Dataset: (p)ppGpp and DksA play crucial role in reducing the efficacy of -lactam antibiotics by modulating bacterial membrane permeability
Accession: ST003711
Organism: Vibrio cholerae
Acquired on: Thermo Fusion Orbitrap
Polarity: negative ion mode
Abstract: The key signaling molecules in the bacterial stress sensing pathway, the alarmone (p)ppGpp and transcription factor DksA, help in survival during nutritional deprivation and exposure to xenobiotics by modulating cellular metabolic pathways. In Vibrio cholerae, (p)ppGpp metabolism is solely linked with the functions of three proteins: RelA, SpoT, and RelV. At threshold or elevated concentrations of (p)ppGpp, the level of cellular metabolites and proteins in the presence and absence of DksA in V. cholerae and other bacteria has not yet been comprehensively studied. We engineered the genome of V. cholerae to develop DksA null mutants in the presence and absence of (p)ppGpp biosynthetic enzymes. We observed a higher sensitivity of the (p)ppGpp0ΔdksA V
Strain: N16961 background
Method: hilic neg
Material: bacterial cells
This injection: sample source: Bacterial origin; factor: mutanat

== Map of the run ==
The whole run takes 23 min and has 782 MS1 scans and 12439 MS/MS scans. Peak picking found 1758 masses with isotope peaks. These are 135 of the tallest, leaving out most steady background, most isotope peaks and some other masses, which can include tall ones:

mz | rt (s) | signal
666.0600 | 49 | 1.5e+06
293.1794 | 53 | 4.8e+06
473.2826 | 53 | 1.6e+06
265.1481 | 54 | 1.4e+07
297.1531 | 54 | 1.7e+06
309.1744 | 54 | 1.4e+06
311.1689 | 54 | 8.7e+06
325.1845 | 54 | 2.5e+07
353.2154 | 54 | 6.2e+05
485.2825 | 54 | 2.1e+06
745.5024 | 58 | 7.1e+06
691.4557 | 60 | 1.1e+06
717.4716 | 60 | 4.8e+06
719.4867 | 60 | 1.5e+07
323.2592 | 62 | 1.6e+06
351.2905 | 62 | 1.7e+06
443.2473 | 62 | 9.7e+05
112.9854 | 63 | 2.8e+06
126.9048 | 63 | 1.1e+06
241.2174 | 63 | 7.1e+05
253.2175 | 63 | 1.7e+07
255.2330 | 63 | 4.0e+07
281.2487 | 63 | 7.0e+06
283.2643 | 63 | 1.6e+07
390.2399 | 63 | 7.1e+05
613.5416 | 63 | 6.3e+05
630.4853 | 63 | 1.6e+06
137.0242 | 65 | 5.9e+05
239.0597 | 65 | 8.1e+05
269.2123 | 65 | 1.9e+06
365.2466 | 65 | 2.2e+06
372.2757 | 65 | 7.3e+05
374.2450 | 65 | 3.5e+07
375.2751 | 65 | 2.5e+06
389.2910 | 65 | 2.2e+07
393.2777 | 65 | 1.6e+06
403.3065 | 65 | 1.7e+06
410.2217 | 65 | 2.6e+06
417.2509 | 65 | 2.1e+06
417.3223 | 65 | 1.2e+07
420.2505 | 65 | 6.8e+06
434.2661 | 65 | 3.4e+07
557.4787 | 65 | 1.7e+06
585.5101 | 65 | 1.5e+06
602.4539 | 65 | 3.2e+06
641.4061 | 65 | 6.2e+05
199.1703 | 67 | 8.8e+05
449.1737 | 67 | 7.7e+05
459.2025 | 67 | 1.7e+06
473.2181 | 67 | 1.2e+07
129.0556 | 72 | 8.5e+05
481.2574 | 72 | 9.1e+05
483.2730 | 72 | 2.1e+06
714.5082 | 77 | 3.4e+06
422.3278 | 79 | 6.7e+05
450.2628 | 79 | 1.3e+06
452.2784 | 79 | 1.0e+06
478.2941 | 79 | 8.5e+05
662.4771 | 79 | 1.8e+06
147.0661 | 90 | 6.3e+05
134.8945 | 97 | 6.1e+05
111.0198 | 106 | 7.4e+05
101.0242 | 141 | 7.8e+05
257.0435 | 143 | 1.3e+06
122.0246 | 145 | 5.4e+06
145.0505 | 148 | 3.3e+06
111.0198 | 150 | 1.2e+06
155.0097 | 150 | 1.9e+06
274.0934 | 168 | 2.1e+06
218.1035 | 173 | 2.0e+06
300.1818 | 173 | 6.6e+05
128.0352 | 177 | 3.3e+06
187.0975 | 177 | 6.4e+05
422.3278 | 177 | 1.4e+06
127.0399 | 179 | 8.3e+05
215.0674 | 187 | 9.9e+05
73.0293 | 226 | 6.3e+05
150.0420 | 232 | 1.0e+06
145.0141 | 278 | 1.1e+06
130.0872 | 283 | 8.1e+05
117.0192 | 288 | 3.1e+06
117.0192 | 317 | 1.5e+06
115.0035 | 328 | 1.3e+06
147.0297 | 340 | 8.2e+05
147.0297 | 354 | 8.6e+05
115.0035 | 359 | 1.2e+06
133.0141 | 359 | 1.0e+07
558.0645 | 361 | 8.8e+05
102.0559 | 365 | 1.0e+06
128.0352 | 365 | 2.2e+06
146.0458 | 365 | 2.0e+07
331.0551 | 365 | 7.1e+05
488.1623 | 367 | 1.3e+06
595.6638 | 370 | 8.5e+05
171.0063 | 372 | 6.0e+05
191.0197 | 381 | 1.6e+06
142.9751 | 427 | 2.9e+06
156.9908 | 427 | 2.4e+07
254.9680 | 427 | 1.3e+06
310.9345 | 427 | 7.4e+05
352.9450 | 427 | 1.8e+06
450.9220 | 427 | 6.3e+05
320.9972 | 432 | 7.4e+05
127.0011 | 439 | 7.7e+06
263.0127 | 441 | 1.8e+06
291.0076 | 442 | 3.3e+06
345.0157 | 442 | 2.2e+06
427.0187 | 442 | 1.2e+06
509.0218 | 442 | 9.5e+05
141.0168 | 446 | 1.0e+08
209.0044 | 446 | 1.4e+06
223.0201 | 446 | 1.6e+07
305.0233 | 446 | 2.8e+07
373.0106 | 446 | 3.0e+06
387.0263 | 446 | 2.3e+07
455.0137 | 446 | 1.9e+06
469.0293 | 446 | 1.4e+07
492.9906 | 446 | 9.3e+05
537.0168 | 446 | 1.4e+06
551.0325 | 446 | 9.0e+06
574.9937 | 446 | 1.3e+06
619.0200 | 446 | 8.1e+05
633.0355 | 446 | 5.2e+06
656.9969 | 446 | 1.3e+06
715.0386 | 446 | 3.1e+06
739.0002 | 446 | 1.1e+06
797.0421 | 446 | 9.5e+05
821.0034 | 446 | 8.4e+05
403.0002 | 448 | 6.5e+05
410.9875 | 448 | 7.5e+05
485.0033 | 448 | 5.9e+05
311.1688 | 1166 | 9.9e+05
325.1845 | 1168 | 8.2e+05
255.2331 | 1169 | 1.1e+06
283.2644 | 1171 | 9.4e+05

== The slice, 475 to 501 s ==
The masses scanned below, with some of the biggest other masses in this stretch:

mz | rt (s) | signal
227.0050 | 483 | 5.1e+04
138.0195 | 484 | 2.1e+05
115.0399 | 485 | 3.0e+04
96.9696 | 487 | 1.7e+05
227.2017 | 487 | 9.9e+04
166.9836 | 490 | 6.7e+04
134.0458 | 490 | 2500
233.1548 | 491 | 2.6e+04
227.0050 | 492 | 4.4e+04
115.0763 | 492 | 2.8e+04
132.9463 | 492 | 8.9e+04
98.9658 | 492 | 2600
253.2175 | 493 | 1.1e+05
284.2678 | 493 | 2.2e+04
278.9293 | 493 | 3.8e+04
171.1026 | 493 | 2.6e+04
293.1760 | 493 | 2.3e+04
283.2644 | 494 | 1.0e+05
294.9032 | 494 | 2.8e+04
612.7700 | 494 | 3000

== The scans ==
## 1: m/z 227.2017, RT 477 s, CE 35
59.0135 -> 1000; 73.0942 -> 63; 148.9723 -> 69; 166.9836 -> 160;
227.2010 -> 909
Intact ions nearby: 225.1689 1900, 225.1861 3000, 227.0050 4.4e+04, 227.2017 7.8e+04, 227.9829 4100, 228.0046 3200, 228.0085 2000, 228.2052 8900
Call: Likely formula C14H28O2 ([M-H]-, ion C14H27O2-). (p = 0.94). Likely class: Fatty Acyls.
Fragment ions: m/z 227.2010 C14H27O2- precursor; m/z 59.0135 C2H3O2-
Structure candidates for C14H28O2 [M-H]-, most likely first: Dodecyl acetate, CCCCCCCCCCCCOC(C)=O (11%); Myristic acid, CCCCCCCCCCCCCC(=O)O (10%); none of these (79%)

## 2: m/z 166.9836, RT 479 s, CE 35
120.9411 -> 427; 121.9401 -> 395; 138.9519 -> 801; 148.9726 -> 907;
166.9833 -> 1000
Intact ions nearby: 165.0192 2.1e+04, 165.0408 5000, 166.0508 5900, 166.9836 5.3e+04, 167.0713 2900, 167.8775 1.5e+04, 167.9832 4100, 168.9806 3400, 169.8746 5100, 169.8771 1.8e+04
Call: Reads as inorganic or metal-containing ion. (p = 0.65)

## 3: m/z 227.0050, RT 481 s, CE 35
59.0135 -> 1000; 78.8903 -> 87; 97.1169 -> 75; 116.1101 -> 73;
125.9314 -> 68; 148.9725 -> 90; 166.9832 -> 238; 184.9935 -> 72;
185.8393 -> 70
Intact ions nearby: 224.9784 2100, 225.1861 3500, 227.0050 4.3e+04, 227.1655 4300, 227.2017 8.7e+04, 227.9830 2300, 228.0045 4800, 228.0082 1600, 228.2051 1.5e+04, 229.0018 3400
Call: Candidate ion formulas, none certain: C6H11O5S2-, score 0.18. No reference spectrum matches. The spectrum may be mixed.

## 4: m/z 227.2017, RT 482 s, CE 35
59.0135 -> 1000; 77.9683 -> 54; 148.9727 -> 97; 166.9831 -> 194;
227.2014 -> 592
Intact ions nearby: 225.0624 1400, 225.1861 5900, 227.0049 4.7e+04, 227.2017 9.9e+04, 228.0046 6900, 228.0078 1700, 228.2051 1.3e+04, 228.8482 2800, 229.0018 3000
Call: Likely formula C14H28O2 ([M-H]-, ion C14H27O2-). (p = 0.94). Likely class: Fatty Acyls.
Fragment ions: m/z 227.2014 C14H27O2- precursor; m/z 59.0135 C2H3O2-
Structure candidates for C14H28O2 [M-H]-, most likely first: Dodecyl acetate, CCCCCCCCCCCCOC(C)=O (11%); Myristic acid, CCCCCCCCCCCCCC(=O)O (10%); none of these (79%)

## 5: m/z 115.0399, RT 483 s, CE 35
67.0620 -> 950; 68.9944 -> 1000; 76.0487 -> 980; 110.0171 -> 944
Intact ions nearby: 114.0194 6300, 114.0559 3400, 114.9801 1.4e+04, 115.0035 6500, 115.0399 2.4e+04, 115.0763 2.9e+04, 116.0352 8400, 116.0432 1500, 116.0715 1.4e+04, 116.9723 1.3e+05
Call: Composition C5H7O3-; not identified further. This scan alone may not settle the call. Much of the strong signal is not assigned to this ion. The spectrum may be mixed.

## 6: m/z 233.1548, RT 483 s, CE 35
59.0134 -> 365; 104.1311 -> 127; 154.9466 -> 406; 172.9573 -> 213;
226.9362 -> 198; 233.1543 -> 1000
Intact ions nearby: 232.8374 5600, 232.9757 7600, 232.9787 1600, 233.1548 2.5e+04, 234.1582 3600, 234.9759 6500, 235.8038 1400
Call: Composition C15H21O2-; not identified further.

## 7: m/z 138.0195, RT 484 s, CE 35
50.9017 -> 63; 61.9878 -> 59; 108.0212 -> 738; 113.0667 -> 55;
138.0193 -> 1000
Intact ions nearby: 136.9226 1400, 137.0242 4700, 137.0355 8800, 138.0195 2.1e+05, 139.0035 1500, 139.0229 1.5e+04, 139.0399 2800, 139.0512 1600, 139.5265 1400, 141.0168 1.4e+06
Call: Likely formula C6H5NO3 ([M-H]-, ion C6H4NO3-).

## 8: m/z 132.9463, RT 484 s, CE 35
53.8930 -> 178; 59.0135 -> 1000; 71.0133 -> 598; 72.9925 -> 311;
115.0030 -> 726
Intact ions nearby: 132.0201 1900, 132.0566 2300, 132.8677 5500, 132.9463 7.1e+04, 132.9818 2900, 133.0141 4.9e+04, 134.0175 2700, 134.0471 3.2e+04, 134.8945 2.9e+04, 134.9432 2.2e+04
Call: No confident formula. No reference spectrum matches.

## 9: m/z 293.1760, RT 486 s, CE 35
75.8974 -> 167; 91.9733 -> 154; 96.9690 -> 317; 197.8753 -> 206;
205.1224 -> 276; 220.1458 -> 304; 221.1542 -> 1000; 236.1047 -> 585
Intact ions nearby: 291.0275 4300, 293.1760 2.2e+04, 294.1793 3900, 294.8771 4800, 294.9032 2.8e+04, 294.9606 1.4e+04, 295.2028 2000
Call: Composition C17H25O4-; not identified further. (p = 1.00).
Fragment ions: m/z 236.1047 C13H16O4-•; m/z 221.1542 C14H21O2- (loss of C3H4O2); m/z 220.1458 C14H20O2-•; m/z 205.1224 C13H17O2- (loss of C4H8O2)

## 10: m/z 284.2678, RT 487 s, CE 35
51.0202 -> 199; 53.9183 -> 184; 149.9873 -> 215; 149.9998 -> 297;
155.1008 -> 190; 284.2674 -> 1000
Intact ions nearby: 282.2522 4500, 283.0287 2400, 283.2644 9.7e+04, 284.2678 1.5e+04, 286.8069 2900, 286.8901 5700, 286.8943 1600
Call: Best ion formula, uncertain: C18H35O2-. What was isolated is the M+1 isotope of that ion.

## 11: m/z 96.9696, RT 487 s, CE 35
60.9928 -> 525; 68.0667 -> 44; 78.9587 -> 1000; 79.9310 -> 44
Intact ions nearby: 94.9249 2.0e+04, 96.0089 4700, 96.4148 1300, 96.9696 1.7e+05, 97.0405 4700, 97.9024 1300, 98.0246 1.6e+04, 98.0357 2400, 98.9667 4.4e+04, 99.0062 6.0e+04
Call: Composition H2O4P-; not identified further. Possibly formed in the source. (p = 0.96).
Fragment ions: m/z 78.9587 O3P- (loss of H2O)

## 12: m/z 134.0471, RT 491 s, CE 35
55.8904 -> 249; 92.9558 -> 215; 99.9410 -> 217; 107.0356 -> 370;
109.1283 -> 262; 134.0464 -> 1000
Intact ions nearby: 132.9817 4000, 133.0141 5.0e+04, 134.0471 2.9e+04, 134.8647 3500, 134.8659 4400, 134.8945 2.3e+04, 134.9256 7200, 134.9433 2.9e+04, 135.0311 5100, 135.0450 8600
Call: Best ion formula, uncertain: C5H4N5-.

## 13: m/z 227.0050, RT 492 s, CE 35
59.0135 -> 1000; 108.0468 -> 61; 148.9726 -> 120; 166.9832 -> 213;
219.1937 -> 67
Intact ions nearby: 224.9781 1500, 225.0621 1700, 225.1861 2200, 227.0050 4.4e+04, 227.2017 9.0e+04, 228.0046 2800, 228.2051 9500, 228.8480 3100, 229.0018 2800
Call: No confident formula. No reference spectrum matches. The spectrum may be mixed.

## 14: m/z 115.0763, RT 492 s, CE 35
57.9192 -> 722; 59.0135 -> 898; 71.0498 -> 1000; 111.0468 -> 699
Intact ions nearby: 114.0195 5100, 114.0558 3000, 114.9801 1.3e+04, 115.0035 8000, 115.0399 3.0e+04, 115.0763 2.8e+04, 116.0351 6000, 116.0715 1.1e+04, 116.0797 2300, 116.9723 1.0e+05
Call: Composition C6H11O2-; not identified further. (p = 0.94).
Fragment ions: m/z 71.0498 C4H7O- (loss of C2H4O); m/z 59.0135 C2H3O2- (loss of C4H8)

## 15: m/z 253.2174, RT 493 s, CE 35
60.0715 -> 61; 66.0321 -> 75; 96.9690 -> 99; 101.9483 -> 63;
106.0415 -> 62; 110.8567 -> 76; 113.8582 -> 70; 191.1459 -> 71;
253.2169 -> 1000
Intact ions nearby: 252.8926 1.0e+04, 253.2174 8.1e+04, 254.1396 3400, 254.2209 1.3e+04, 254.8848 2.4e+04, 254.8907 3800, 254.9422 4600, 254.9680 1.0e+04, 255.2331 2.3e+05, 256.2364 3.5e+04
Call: Best ion formula, uncertain: C16H29O2-.

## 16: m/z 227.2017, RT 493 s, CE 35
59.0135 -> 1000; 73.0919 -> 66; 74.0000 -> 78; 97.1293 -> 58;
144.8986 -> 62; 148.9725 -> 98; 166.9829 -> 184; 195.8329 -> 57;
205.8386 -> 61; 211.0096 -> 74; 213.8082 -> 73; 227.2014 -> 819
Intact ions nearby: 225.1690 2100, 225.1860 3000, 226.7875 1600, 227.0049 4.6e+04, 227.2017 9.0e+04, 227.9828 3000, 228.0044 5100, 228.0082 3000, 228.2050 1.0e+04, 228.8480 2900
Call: Likely formula C14H28O2 ([M-H]-, ion C14H27O2-). This scan alone may not settle the call. (p = 0.71).
Fragment ions: m/z 227.2014 C14H27O2- precursor; m/z 59.0135 C2H3O2-
Structure candidates for C14H28O2 [M-H]-, most likely first: Dodecyl acetate, CCCCCCCCCCCCOC(C)=O (22%); none of these (78%)

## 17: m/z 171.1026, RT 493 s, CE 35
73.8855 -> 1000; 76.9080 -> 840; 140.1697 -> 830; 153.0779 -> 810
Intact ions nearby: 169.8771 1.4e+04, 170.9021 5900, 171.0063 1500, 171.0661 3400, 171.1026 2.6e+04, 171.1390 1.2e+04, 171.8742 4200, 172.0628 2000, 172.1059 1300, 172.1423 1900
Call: Best ion formula, uncertain: C9H15O3-. Much of the strong signal is not assigned to this ion.

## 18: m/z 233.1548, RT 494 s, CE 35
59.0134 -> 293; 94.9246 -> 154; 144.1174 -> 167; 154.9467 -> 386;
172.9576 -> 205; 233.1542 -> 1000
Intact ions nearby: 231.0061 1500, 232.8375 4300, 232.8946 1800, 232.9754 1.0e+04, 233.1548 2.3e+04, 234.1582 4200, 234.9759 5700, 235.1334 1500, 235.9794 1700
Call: Best ion formula, uncertain: C15H21O2-. This scan alone may not settle the call.

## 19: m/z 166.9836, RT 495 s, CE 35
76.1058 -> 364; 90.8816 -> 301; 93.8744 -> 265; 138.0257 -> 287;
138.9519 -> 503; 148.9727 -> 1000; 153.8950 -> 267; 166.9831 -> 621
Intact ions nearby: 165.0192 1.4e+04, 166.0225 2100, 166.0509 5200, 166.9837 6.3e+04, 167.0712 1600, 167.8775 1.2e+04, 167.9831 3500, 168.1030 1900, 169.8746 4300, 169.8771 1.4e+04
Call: Reads as inorganic or metal-containing ion. (p = 0.65)

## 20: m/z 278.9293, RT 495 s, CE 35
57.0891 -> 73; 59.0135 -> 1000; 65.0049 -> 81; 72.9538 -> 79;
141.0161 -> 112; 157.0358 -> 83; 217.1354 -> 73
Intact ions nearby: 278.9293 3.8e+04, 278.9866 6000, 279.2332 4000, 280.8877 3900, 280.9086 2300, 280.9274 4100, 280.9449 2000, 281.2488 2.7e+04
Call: Reads as salt cluster ion (C4H6O8ClNaK-). This scan alone may not settle the call. (p = 0.95)

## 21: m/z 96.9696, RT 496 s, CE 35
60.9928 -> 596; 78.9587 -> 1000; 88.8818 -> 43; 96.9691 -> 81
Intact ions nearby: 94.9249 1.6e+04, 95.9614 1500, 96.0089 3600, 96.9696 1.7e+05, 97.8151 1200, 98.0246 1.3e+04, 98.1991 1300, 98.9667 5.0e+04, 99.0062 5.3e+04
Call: Likely formula CH3ClO3 ([M-H]-, ion CH2ClO3-). This scan alone may not settle the call. (p = 0.77).
Fragment ions: m/z 96.9691 CH2ClO3- precursor; m/z 78.9587 CClO2- (loss of H2O); m/z 60.9928 CHO3- (loss of HCl)
Structure candidates, most likely first: chloromethanetriol, OC(O)(O)Cl as [M-H]- (32%); Carbonic acid, O=C(O)O as [M+Cl]- (6%); none of these (62%)

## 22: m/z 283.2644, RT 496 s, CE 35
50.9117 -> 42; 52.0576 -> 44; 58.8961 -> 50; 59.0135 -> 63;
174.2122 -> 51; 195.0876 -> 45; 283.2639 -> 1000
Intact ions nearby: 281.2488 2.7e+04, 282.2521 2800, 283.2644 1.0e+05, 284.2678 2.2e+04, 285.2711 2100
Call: Likely formula C18H36O2 ([M-H]-, ion C18H35O2-).

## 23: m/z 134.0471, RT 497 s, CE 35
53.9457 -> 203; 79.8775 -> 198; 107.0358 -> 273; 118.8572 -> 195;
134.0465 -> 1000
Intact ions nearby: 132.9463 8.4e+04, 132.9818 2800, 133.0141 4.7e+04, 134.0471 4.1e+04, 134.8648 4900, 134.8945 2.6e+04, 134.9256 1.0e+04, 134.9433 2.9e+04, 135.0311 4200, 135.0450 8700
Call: Best ion formula, uncertain: C5H4N5-.

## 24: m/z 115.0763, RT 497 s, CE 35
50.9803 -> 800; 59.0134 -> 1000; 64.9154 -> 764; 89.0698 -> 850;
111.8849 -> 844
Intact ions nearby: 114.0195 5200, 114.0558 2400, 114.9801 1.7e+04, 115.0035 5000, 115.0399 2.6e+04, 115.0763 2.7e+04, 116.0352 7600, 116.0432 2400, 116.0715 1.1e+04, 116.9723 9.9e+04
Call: Best ion formula, uncertain: C6H11O2-. Much of the strong signal is not assigned to this ion. The spectrum may be mixed.

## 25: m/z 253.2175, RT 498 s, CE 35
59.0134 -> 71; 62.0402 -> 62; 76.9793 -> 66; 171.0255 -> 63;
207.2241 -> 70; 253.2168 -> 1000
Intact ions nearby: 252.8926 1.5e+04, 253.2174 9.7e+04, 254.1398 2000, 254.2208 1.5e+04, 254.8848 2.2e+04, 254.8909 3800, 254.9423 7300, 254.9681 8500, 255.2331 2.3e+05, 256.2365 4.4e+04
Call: Best ion formula, uncertain: C16H29O2-.

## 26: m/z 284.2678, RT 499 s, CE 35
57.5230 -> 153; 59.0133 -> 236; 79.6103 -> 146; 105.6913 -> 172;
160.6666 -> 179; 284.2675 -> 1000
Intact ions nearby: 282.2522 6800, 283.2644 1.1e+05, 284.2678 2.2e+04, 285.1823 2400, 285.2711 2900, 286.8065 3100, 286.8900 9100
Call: Composition C18H35O2-; not identified further. What was isolated is the M+1 isotope of that ion.

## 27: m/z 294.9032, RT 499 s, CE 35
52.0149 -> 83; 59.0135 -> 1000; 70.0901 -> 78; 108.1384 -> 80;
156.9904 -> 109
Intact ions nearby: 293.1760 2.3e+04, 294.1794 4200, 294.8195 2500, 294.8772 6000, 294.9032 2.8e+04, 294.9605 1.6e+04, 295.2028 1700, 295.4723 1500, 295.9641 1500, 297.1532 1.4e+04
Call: Reads as salt cluster ion (C4H6O8ClK2-). This scan alone may not settle the call. (p = 0.94) The spectrum may be mixed.

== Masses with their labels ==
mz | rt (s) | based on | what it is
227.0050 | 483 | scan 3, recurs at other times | not assigned (perhaps background, or a peak's tail)
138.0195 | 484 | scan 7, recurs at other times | probably C6H5NO3 [M-H]- (perhaps background, or a peak's tail)
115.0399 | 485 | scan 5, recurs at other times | probably C5H7O3- (the spectrum may be mixed) (perhaps background, or a peak's tail)
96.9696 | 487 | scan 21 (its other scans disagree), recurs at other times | probably CH3ClO3 [M-H]- (perhaps background, or a peak's tail)
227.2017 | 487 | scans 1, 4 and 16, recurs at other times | probably C14H28O2 [M-H]- (perhaps background, or a peak's tail)
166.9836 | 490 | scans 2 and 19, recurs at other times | probably an inorganic or metal-containing ion (perhaps background, or a peak's tail)
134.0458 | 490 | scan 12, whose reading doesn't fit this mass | not assigned
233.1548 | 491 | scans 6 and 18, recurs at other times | probably C15H21O2- (perhaps background, or a peak's tail)
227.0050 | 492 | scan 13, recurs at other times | not assigned (perhaps background, or a peak's tail)
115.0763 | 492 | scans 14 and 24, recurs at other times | C6H11O2- (perhaps background, or a peak's tail)
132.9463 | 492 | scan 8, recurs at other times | not assigned (perhaps background, or a peak's tail)
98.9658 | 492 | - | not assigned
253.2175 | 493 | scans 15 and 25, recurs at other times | tentatively C16H29O2- (perhaps background, or a peak's tail)
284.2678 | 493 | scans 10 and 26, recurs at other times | perhaps an isotope peak of C18H35O2- (perhaps background, or a peak's tail)
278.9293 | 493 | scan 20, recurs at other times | probably a salt cluster ion (perhaps background, or a peak's tail)
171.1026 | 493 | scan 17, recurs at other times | tentatively C9H15O3- (the spectrum may be mixed) (perhaps background, or a peak's tail)
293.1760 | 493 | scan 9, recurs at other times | C17H25O4- (perhaps background, or a peak's tail)
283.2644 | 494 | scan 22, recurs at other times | probably C18H36O2 [M-H]- (perhaps background, or a peak's tail)
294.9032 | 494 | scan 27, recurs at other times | probably a salt cluster ion (perhaps background, or a peak's tail)
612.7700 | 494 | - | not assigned